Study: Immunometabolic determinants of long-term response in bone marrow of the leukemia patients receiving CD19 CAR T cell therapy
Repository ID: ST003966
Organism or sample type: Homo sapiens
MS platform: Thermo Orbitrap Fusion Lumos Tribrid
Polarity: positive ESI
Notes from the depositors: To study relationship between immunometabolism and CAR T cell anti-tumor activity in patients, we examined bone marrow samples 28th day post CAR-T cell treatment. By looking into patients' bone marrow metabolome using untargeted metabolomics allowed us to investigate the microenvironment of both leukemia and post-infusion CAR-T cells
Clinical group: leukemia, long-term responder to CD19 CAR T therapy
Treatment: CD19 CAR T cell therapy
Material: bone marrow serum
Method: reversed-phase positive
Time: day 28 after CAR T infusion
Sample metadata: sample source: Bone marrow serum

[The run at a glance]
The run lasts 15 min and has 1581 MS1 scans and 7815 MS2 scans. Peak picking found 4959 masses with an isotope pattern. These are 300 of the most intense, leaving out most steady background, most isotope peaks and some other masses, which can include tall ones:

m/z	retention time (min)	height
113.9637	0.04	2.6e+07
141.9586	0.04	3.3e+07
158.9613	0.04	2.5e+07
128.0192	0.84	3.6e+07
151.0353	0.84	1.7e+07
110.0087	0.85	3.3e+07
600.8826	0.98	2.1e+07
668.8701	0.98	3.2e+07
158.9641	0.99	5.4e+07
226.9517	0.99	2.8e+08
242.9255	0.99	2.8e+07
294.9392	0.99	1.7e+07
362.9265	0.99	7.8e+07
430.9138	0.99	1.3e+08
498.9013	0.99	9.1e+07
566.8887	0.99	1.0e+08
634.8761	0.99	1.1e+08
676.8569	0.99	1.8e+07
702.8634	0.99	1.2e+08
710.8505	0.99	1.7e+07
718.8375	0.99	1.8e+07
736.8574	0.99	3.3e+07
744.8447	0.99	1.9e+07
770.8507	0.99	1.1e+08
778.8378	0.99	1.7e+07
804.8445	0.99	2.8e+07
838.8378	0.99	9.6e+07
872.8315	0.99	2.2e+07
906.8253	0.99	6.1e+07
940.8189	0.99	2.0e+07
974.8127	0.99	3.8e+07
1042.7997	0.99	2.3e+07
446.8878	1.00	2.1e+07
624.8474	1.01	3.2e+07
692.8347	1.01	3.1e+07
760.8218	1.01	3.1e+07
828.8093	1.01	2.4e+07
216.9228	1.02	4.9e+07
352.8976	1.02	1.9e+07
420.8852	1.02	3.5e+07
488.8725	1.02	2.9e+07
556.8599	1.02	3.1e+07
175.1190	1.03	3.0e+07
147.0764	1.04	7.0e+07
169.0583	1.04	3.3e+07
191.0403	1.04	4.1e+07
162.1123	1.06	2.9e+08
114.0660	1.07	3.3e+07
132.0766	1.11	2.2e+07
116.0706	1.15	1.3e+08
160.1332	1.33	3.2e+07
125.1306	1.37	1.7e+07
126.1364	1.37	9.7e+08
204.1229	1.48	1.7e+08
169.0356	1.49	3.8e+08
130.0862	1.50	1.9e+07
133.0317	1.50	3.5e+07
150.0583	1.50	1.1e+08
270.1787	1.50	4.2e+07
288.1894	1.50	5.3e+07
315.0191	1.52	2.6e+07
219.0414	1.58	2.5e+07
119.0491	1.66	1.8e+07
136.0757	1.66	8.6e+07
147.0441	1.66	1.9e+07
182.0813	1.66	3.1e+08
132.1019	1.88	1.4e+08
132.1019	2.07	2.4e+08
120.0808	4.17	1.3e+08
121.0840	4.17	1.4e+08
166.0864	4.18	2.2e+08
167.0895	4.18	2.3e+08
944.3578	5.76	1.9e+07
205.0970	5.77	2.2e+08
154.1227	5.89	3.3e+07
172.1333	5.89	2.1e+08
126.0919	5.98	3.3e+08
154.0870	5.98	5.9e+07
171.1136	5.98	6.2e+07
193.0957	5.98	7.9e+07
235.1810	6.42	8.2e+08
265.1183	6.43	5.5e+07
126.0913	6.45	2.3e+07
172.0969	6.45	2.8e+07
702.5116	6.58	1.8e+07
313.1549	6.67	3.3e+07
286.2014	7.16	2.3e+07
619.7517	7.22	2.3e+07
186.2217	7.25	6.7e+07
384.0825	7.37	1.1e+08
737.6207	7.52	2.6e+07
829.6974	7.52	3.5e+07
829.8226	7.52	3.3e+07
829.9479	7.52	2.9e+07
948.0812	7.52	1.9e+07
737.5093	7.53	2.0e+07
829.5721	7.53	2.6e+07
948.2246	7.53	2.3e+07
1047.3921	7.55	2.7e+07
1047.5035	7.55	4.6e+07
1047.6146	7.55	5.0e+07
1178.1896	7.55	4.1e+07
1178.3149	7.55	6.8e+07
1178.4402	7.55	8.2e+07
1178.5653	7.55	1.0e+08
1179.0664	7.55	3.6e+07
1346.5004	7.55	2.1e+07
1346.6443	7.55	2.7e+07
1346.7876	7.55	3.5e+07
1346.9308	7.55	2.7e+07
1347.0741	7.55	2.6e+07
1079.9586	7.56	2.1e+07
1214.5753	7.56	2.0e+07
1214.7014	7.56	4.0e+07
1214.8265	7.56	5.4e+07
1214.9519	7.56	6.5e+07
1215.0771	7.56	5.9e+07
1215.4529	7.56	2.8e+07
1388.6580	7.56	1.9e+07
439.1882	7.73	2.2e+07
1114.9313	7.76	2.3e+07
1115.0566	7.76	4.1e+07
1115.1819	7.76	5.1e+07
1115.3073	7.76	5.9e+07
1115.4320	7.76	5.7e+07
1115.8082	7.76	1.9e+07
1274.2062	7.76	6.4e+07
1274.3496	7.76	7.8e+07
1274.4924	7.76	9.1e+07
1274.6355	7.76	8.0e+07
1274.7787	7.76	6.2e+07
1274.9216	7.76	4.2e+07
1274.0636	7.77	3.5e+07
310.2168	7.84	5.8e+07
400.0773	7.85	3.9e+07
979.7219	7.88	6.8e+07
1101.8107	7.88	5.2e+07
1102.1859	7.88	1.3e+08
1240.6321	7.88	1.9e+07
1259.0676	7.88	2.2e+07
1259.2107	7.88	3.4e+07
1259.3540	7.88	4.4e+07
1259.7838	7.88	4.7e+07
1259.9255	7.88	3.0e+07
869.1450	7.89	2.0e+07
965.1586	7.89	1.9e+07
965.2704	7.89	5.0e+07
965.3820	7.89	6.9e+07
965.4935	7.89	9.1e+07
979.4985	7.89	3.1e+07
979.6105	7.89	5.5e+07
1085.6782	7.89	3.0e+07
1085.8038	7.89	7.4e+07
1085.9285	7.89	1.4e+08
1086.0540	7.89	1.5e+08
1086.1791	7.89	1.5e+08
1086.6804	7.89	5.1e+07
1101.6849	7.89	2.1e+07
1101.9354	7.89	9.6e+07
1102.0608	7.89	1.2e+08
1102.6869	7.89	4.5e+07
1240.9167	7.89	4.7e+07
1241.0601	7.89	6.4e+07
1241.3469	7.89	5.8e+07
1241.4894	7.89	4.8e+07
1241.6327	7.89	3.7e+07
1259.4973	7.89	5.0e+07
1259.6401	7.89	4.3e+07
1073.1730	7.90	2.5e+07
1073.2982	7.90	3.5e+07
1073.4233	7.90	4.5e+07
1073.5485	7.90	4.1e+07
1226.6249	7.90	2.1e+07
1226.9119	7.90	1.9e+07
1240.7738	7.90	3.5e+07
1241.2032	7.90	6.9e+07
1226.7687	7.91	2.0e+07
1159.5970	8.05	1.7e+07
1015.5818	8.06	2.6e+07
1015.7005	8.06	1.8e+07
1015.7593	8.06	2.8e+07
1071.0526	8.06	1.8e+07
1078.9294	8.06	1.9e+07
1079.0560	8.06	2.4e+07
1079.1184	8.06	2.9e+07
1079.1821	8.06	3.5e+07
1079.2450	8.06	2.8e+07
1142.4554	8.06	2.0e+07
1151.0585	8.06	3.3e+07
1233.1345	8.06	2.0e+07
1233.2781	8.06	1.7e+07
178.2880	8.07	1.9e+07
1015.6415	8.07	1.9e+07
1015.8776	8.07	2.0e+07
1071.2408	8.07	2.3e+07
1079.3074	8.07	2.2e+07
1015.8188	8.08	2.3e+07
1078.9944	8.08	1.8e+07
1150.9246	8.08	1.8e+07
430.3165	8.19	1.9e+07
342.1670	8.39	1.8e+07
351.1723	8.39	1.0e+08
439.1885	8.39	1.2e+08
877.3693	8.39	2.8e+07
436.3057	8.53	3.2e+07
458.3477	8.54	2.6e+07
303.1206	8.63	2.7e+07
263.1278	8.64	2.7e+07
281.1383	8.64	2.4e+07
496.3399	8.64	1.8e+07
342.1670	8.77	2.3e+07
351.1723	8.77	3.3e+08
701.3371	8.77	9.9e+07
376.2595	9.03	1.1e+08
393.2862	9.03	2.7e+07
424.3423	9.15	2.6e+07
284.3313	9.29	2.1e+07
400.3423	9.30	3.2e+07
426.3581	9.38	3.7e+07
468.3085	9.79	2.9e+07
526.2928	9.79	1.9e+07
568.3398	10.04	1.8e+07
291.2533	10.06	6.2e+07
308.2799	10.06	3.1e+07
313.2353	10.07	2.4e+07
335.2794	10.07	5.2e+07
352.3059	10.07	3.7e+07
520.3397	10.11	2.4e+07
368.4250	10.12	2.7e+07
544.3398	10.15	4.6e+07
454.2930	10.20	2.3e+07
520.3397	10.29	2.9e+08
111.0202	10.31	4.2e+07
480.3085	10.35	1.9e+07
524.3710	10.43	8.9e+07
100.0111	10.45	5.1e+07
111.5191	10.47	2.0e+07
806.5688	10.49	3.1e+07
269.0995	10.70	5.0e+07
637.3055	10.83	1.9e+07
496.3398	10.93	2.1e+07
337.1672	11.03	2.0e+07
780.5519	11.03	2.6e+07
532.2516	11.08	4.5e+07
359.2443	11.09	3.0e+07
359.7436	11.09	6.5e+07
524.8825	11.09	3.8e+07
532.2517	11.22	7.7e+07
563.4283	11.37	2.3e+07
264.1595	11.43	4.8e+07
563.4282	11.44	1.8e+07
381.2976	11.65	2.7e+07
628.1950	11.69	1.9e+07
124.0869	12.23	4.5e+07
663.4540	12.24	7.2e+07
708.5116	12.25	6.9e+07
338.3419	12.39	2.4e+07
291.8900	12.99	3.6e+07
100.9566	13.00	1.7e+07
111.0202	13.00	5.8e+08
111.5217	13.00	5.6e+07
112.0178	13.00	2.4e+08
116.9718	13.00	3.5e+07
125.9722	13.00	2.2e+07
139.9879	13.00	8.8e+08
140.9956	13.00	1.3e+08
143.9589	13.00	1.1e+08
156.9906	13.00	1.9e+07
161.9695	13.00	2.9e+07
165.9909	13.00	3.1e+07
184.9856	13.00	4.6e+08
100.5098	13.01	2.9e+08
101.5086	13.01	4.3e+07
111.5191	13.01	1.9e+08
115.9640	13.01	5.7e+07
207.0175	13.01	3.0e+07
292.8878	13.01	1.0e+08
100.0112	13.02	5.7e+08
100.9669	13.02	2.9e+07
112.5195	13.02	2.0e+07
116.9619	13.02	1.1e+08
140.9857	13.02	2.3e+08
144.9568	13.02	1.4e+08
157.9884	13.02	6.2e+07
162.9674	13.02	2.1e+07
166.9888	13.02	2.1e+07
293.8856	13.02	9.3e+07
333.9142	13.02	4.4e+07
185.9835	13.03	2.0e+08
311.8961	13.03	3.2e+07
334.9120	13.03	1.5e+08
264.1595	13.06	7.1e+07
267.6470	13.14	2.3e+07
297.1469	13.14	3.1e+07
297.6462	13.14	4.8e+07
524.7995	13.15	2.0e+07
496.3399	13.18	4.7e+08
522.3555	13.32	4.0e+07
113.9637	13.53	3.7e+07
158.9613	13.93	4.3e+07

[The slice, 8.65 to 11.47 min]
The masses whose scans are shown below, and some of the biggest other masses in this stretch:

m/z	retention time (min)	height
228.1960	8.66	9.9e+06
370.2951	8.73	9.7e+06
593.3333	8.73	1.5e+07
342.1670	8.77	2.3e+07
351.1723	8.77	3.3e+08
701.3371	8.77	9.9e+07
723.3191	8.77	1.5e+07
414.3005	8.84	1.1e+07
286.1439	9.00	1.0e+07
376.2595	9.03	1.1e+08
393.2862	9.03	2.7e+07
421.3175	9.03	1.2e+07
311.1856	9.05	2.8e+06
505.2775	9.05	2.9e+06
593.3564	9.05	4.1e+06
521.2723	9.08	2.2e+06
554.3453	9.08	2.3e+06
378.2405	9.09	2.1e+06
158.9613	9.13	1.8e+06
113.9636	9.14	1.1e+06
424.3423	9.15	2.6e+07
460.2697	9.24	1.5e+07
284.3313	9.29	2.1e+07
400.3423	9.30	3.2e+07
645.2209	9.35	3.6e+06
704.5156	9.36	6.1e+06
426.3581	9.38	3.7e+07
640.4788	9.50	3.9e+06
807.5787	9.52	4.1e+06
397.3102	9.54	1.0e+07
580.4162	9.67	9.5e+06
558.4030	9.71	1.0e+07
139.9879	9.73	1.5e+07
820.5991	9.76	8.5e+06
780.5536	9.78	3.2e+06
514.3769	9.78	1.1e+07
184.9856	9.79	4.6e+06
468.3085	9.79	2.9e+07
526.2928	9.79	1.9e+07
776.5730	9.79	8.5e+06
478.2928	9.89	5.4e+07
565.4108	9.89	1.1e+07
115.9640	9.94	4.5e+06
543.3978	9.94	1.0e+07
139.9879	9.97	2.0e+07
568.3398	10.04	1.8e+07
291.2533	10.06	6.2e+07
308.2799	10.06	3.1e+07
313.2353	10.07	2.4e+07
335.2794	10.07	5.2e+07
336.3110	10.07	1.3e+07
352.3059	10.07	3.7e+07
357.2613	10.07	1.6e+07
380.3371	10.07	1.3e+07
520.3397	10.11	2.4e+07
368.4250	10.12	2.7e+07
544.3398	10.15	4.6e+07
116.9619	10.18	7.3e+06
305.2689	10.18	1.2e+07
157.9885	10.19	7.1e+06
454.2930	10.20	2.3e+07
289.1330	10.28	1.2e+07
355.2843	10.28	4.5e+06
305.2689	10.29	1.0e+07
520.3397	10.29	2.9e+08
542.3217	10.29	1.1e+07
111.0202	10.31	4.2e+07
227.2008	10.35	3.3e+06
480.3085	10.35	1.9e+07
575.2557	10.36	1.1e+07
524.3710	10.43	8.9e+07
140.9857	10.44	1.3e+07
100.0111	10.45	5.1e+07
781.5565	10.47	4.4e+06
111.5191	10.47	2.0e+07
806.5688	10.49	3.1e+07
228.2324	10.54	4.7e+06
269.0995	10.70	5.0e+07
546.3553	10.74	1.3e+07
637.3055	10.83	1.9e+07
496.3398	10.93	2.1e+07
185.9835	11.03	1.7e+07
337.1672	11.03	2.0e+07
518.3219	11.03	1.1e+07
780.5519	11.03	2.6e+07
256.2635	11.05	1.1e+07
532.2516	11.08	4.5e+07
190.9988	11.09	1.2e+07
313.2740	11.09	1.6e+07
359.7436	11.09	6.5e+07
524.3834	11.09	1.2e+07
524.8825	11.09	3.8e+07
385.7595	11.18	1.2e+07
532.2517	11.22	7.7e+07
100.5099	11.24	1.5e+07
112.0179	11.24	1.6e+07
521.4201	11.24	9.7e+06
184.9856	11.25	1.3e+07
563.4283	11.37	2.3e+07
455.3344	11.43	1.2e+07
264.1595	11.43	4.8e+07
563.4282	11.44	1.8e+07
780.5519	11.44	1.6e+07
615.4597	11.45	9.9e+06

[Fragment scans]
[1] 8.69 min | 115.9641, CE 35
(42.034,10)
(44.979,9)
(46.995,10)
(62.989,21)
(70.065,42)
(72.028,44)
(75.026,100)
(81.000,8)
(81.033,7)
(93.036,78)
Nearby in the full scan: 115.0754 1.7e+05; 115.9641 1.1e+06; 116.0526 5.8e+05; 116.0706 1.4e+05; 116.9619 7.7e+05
Unknown.

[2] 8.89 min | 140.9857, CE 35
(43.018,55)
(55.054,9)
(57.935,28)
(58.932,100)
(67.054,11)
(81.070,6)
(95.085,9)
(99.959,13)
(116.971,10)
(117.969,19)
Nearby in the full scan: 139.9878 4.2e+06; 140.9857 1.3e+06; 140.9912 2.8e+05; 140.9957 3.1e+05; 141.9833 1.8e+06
Likely inorganic or metal-containing ion.

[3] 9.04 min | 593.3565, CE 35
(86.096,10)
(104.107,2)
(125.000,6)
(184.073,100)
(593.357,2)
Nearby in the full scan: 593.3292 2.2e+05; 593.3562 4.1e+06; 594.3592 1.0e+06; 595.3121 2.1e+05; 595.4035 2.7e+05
Tentatively the lipid PC 20:3;O (C28H50NO9P, [M+NH4]+).
Annotated peaks: 593.357 precursor; 184.073 C5H15NO4P+; 125.000 C2H6O4P+; 86.096 C5H12N+

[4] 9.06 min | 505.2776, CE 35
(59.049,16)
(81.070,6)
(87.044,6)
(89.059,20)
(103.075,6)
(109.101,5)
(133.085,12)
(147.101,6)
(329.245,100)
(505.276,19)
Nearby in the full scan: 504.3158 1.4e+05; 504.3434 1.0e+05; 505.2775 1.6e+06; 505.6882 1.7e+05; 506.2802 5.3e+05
Ranked ion formulas (unconfirmed): C26H42NaO8+ 0.31. Precursor loses C6H8O6 to 329.245. Small ions: 147.101 C7H15O3+, 133.085 C6H13O3+, 103.075 C5H11O2+, 89.059 C4H9O2+, 87.044 C4H7O2+, 81.070 C6H9+, 59.049 C3H7O+.

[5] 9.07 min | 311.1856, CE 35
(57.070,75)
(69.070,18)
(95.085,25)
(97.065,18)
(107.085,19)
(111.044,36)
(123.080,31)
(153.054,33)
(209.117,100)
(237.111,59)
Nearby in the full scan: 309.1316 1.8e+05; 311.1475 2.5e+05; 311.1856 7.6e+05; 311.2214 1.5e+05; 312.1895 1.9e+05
C17H27O5+; most likely C17H26O5 as [M+H]+. No structure assigned. A better scan would help confirm this.
Annotated peaks: 237.111 C13H17O4+ (C4H10O lost); 209.117 C12H17O3+ (C5H10O2 lost); 153.054 C8H9O3+ (C9H18O2 lost); 123.080 C8H11O+ (C9H16O4 lost); 111.044 C6H7O2+; 107.085 C8H11+; 97.065 C6H9O+; 95.085 C7H11+; 69.070 C5H9+; 57.070 C4H9+

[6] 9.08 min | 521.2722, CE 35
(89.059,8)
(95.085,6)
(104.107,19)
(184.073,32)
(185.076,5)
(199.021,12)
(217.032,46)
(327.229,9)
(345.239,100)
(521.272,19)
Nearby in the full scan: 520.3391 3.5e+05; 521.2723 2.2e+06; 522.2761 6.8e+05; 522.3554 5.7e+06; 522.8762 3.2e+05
Precursor loses C6H8O6 to 345.239. Small ions: 104.107 C5H14NO+, 95.085 C7H11+, 89.059 C4H9O2+.

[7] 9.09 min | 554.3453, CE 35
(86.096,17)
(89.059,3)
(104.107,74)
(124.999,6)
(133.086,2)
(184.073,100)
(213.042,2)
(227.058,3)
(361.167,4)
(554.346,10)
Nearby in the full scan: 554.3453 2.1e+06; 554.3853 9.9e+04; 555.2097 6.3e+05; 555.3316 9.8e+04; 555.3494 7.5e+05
Tentatively the lipid PC 18:0;O (C26H52NO9P, [M+H]+).
Annotated peaks: 554.346 precursor; 184.073 C5H15NO4P+; 124.999 C2H6O4P+; 104.107 C5H14NO+; 86.096 C5H12N+

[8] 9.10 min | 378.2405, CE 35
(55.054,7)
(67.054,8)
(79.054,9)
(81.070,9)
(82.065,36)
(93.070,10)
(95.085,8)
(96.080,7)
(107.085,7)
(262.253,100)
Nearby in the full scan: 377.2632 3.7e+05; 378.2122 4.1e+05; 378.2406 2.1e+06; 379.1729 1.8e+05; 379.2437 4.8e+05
Ion formula C18H37NO5P+; adduct and structure open.

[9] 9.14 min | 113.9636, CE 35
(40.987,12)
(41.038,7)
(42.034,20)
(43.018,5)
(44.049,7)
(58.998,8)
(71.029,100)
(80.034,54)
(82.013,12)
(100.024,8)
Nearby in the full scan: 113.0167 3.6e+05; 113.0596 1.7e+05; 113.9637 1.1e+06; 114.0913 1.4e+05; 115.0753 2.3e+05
Not annotated.

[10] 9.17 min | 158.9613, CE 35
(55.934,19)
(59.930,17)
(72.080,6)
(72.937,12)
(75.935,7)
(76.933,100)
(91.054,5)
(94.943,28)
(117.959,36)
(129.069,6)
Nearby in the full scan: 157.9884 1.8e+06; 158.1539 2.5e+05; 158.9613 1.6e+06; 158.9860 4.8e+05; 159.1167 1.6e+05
Unassigned.

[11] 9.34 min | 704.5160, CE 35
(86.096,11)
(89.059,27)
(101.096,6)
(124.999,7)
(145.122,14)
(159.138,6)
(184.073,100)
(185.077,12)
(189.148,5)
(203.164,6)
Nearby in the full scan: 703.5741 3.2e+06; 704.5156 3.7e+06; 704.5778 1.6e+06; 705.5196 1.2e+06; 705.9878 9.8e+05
Small ions: 159.138 C9H19O2+, 145.122 C8H17O2+, 101.096 C6H13O+, 89.059 C4H9O2+, 86.096 C5H12N+.

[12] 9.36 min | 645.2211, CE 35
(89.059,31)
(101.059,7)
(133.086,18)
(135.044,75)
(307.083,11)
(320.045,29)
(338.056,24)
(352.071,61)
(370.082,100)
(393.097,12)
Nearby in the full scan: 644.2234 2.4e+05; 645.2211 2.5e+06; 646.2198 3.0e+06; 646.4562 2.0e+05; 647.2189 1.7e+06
Small ions: 133.086 C6H13O3+, 101.059 C5H9O2+, 89.059 C4H9O2+.

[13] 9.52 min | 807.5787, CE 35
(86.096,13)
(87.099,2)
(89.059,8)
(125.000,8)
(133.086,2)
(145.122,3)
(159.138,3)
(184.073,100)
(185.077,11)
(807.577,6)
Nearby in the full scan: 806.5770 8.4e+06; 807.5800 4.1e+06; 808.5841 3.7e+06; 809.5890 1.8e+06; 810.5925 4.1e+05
Small ions: 89.059 C4H9O2+, 86.096 C5H12N+.

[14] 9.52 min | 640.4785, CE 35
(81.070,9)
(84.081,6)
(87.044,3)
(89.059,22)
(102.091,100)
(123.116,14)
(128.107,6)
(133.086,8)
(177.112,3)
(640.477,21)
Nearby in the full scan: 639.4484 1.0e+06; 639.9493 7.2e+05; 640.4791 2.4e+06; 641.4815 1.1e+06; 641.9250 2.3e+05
Ranked ion formulas (unconfirmed): C36H66NO8+ 0.67. Assuming C36H66NO8+: fragments: 123.116 C9H15+, 81.070 C6H9+.

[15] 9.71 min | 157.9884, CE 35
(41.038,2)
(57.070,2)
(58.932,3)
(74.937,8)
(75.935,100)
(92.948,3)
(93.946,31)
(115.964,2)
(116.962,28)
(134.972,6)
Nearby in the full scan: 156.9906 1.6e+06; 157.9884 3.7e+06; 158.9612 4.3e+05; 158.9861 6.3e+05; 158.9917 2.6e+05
Likely inorganic or metal-containing ion.

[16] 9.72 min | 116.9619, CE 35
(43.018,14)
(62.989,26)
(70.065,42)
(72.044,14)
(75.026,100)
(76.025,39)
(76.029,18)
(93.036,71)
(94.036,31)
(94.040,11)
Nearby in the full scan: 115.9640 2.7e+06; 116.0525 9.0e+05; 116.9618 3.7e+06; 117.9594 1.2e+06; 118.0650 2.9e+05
Unassigned.

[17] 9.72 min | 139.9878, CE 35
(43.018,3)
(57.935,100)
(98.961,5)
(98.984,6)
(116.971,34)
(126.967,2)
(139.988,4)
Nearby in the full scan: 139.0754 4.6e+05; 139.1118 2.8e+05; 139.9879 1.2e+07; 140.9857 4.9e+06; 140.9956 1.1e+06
Likely inorganic or metal-containing ion.

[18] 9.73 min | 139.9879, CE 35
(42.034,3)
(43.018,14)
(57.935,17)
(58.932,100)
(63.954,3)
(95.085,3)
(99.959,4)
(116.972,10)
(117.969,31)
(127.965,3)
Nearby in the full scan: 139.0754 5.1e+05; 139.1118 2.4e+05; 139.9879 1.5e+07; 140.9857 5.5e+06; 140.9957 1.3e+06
Likely inorganic or metal-containing ion.

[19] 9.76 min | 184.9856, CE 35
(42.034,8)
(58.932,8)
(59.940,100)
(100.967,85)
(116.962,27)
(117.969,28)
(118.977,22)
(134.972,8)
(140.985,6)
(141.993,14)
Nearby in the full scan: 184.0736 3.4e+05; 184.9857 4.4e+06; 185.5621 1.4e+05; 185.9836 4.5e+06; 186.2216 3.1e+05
Likely inorganic or metal-containing ion.

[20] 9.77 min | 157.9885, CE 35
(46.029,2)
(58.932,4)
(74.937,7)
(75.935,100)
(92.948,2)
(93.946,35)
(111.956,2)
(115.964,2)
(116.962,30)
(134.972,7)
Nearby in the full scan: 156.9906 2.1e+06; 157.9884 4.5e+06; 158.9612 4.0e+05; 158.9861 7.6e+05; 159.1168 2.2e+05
Likely inorganic or metal-containing ion.

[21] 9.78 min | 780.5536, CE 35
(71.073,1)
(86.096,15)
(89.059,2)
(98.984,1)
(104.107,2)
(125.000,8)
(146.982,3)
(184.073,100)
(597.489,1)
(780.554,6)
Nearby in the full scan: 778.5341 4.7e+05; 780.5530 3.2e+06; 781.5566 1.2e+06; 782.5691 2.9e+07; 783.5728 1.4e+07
Ion formula probably C42H80NNaO8P+. Another ion of the same compound would help confirm this.
Annotated peaks: 780.554 precursor; 86.096 C5H12N+

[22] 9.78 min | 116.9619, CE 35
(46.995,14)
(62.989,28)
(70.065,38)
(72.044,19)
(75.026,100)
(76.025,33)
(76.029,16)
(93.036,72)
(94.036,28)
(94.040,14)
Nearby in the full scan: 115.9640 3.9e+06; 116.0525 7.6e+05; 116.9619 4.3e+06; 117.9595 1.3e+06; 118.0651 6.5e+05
Not annotated.

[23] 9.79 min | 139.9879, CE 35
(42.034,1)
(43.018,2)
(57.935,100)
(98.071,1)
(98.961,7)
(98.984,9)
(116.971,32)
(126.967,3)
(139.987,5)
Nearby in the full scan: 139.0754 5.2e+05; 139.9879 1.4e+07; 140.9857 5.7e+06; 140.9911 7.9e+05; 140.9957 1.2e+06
Likely inorganic or metal-containing ion.

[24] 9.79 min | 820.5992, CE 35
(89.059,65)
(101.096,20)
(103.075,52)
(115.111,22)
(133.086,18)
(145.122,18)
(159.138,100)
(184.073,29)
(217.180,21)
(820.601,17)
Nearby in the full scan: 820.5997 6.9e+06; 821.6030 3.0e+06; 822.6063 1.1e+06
Ion formula probably C40H86NO15+. The call may need more than this one scan.
Ranked candidates for C40H82O15 [M+NH4]+: CCCCCCCCCCCCOCCOCCOCCOCCOCCOCCOCCOCCOCCOCCOCCOCCOCCOCCO (39%); something else (61%)
Annotated peaks: 820.601 precursor; 217.180 C12H25O3+; 159.138 C9H19O2+; 145.122 C8H17O2+; 133.086 C6H13O3+; 115.111 C7H15O+; 103.075 C5H11O2+; 101.096 C6H13O+; 89.059 C4H9O2+

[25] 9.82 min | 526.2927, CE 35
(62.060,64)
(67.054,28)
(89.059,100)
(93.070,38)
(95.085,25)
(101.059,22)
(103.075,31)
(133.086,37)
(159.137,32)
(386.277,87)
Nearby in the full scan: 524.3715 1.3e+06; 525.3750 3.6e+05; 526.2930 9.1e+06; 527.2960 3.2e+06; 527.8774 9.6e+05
Tentatively the lipid LPE 22:6 (C27H44NO7P, [M+H]+). A better scan would help confirm this.
Annotated peaks: 159.137 C9H19O2+; 103.075 C5H11O2+; 101.059 C5H9O2+; 95.085 C7H11+; 93.070 C7H9+; 67.054 C5H7+; 62.060 C2H8NO+

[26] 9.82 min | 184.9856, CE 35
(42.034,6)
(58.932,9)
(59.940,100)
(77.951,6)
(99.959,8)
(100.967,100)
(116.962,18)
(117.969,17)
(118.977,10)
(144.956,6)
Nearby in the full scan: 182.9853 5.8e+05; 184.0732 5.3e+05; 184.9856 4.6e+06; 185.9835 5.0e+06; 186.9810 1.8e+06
Likely inorganic or metal-containing ion.

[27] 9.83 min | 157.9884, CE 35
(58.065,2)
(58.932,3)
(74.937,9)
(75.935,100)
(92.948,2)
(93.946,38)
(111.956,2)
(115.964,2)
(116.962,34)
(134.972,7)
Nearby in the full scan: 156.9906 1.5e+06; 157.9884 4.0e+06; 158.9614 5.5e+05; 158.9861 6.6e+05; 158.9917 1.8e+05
Likely inorganic or metal-containing ion.

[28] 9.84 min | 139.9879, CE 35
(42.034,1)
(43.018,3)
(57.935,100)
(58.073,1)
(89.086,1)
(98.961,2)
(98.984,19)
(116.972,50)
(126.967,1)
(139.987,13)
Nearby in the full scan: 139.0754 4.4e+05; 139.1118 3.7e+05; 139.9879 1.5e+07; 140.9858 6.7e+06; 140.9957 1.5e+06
Likely inorganic or metal-containing ion.

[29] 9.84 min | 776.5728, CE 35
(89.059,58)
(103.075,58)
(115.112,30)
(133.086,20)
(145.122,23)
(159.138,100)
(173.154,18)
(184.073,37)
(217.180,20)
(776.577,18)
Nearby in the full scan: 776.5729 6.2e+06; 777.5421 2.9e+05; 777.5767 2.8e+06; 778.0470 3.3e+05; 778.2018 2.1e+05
Small ions: 159.138 C9H19O2+, 145.122 C8H17O2+, 133.086 C6H13O3+, 115.112 C7H15O+, 103.075 C5H11O2+, 89.059 C4H9O2+.

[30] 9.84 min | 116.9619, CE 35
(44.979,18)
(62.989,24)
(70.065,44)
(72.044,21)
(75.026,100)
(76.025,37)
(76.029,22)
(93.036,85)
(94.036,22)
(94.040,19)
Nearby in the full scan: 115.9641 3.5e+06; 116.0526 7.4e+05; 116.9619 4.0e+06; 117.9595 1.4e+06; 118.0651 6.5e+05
No confident match or formula.

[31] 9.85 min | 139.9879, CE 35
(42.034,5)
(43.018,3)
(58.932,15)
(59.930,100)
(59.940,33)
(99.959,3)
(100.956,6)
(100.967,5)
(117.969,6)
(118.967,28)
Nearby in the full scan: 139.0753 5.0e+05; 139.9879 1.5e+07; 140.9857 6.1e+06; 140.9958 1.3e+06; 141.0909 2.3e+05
Likely inorganic or metal-containing ion.

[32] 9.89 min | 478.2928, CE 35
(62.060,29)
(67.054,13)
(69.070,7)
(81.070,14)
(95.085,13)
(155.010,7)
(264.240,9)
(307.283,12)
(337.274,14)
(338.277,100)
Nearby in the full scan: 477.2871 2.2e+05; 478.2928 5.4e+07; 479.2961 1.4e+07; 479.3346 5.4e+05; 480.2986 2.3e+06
Ion formula C23H45NO7P+; adduct and structure open.

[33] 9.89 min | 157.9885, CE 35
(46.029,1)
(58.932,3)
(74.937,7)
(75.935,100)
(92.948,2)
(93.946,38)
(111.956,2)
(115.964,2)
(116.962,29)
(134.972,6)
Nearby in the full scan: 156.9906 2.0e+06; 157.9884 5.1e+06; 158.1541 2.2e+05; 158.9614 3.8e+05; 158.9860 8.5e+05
Likely inorganic or metal-containing ion.

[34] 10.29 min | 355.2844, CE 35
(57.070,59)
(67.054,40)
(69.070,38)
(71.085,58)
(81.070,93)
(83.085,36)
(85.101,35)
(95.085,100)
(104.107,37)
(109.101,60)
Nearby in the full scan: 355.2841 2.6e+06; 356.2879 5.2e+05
Small ions: 109.101 C8H13+, 104.107 C5H14NO+, 95.085 C7H11+, 85.101 C6H13+, 83.085 C6H11+, 81.070 C6H9+, 71.085 C5H11+, 69.070 C5H9+, 67.054 C5H7+, 57.070 C4H9+.

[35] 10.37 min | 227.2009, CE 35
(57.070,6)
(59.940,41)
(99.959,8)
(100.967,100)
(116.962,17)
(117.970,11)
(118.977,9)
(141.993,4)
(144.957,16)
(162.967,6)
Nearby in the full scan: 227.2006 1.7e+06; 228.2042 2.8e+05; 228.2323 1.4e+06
Ion formula C14H27O2+; adduct and structure open. May be an in-source fragment. Much of the strong signal is not assigned to this ion.

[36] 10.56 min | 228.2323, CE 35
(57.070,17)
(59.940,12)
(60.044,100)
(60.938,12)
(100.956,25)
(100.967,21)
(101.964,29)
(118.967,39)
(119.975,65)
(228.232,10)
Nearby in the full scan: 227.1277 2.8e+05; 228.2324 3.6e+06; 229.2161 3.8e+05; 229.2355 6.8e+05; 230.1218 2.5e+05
Ion formula probably C14H30NO+. The call may need more than this one scan. Much of the strong signal is not assigned to this ion.

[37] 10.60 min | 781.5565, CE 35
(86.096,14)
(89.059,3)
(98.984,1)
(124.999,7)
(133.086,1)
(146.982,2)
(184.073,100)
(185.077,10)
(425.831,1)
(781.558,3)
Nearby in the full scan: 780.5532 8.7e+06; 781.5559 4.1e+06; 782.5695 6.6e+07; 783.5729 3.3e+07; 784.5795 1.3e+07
[M+H]+ of PC 36:5, C44H78NO8P. The selected precursor is its M+1 isotope peak.

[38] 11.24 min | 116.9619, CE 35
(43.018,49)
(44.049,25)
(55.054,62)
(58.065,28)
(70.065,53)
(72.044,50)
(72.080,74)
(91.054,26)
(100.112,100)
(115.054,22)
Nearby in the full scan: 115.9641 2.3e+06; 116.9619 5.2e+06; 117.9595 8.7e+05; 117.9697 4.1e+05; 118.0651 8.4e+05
Unassigned.

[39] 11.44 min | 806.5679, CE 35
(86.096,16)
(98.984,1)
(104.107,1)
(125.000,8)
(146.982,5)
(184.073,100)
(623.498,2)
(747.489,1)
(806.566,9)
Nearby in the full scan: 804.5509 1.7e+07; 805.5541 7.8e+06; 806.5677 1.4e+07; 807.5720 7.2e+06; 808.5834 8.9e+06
[M+H]+ of PC 38:6, C46H80NO8P.
Annotated peaks: 806.566 precursor; 184.073 C5H15NO4P+; 125.000 C2H6O4P+; 86.096 C5H12N+

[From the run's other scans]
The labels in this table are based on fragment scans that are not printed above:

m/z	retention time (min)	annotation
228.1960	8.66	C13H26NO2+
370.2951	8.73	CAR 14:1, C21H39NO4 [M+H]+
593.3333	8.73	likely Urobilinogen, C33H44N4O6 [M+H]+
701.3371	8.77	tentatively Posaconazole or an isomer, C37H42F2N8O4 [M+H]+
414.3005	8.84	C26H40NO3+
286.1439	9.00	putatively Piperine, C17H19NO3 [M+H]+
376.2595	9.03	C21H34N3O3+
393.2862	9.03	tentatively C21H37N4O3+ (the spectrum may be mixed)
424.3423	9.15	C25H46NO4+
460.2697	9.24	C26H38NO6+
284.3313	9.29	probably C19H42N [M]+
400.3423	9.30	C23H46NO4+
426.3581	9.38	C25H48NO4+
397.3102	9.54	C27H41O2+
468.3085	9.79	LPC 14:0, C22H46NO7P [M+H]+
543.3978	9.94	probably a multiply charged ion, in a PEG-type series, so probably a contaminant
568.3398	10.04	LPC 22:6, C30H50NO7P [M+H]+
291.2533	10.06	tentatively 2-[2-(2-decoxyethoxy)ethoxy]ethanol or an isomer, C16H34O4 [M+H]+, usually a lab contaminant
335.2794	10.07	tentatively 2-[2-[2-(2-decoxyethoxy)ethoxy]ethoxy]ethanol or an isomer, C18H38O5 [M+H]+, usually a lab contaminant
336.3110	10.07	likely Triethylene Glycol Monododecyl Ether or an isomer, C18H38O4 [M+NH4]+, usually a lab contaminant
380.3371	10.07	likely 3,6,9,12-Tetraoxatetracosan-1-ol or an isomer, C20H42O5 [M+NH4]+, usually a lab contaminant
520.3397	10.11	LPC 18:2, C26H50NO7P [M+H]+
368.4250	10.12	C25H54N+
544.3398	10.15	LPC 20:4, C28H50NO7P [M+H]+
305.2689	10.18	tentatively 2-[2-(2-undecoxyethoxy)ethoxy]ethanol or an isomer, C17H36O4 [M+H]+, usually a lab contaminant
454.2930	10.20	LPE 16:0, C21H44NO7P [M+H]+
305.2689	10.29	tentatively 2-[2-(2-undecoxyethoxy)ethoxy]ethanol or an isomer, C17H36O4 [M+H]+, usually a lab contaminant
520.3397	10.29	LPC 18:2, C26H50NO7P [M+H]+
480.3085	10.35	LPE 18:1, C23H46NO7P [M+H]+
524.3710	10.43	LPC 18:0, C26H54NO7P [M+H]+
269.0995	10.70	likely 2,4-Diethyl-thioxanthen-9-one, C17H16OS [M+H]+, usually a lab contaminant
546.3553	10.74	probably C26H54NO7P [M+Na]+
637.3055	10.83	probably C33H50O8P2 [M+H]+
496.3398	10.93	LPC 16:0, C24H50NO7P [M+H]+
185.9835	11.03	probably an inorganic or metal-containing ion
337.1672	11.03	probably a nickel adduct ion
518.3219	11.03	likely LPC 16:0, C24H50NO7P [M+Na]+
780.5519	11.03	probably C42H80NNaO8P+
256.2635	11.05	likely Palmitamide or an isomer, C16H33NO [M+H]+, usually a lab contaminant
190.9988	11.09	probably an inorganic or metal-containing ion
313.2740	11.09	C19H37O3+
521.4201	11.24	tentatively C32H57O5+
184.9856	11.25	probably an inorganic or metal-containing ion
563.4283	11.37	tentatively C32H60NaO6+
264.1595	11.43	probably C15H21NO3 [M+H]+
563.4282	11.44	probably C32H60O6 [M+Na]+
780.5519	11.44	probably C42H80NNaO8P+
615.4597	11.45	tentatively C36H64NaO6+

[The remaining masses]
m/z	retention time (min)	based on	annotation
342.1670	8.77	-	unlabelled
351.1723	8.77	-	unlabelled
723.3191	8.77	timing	probably [M+Na]+ of the molecule that gives 701.3371 (tentatively Posaconazole or an isomer)
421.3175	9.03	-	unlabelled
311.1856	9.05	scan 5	probably C17H26O5 [M+H]+
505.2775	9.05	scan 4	unlabelled
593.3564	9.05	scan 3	tentatively PC 20:3;O, C28H50NO9P [M+NH4]+
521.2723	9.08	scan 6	unlabelled
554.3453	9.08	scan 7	tentatively PC 18:0;O, C26H52NO9P [M+H]+
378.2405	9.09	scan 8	probably C18H37NO5P+
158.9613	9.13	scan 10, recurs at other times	unlabelled (perhaps background, or a peak's tail)
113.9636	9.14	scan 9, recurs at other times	unlabelled (perhaps background, or a peak's tail)
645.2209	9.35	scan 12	unlabelled
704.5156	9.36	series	probably an ethoxylated polymer, one of a series with steps of C2H4O
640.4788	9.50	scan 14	unlabelled
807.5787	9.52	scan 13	unlabelled
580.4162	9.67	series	probably an ethoxylated polymer, one of a series with steps of C2H4O
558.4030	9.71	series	probably an ethoxylated polymer, one of a series with steps of C2H4O
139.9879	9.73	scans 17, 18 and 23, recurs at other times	probably an inorganic or metal-containing ion (perhaps background, or a peak's tail)
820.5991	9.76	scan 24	tentatively C40H86NO15+
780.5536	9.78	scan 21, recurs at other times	tentatively C42H80NNaO8P+ (perhaps background, or a peak's tail)
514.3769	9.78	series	probably an ethoxylated polymer, one of a series with steps of C2H4O
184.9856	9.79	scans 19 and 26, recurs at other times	probably an inorganic or metal-containing ion (perhaps background, or a peak's tail)
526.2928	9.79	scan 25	tentatively LPE 22:6, C27H44NO7P [M+H]+
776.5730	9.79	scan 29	unlabelled
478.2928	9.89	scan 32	probably C23H45NO7P+
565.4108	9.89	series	probably an ethoxylated polymer, one of a series with steps of C2H4O
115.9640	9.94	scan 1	unlabelled
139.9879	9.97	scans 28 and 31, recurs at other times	probably an inorganic or metal-containing ion (perhaps background, or a peak's tail)
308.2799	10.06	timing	probably [M+NH4]+ of the molecule that gives 291.2533 (tentatively 2-[2-(2-decoxyethoxy)ethoxy]ethanol or an isomer), usually a lab contaminant
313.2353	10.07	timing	probably [M+Na]+ of the molecule that gives 291.2533 (tentatively 2-[2-(2-decoxyethoxy)ethoxy]ethanol or an isomer), usually a lab contaminant
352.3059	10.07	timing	probably [M+NH4]+ of the molecule that gives 335.2794 (C18H38O5), usually a lab contaminant
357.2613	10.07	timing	probably [M+Na]+ of the molecule that gives 335.2794 (C18H38O5), usually a lab contaminant
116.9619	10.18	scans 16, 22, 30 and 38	unlabelled
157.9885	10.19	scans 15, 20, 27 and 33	probably an inorganic or metal-containing ion
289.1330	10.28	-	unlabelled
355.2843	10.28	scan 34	unlabelled
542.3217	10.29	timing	probably [M+Na]+ of the molecule that gives 520.3397 (LPC 18:2)
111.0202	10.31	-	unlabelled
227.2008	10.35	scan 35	probably C14H27O2+ (the spectrum may be mixed)
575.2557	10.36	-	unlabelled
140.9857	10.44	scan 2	probably an inorganic or metal-containing ion
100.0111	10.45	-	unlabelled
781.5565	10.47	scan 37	perhaps an isotope peak of C44H79NO8P+
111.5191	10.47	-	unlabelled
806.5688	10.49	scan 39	PC 38:6, C46H80NO8P [M+H]+
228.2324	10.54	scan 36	tentatively C14H30NO+ (the spectrum may be mixed)
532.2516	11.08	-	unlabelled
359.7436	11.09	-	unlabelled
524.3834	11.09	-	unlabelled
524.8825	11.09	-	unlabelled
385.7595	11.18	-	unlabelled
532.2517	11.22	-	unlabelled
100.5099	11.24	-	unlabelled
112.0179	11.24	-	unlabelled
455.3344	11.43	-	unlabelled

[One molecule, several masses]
- At 8.77 min, 2 masses probably come from one molecule, tentatively Posaconazole or an isomer (C37H42F2N8O4): 701.3371 [M+H]+ and 723.3191 [M+Na]+.
- At 10.06 min, 3 masses probably come from one molecule, tentatively 2-[2-(2-decoxyethoxy)ethoxy]ethanol or an isomer (C16H34O4), usually a lab contaminant: 291.2533 [M+H]+, 313.2353 [M+Na]+ and 308.2799 [M+NH4]+.
- At 10.07 min, 3 masses probably come from one molecule, tentatively 2-[2-[2-(2-decoxyethoxy)ethoxy]ethoxy]ethanol or an isomer (C18H38O5), usually a lab contaminant: 335.2794 [M+H]+, 357.2613 [M+Na]+ and 352.3059 [M+NH4]+.
- At 10.29 min, 2 masses probably come from one molecule, LPC 18:2 (C26H50NO7P): 520.3397 [M+H]+ and 542.3217 [M+Na]+.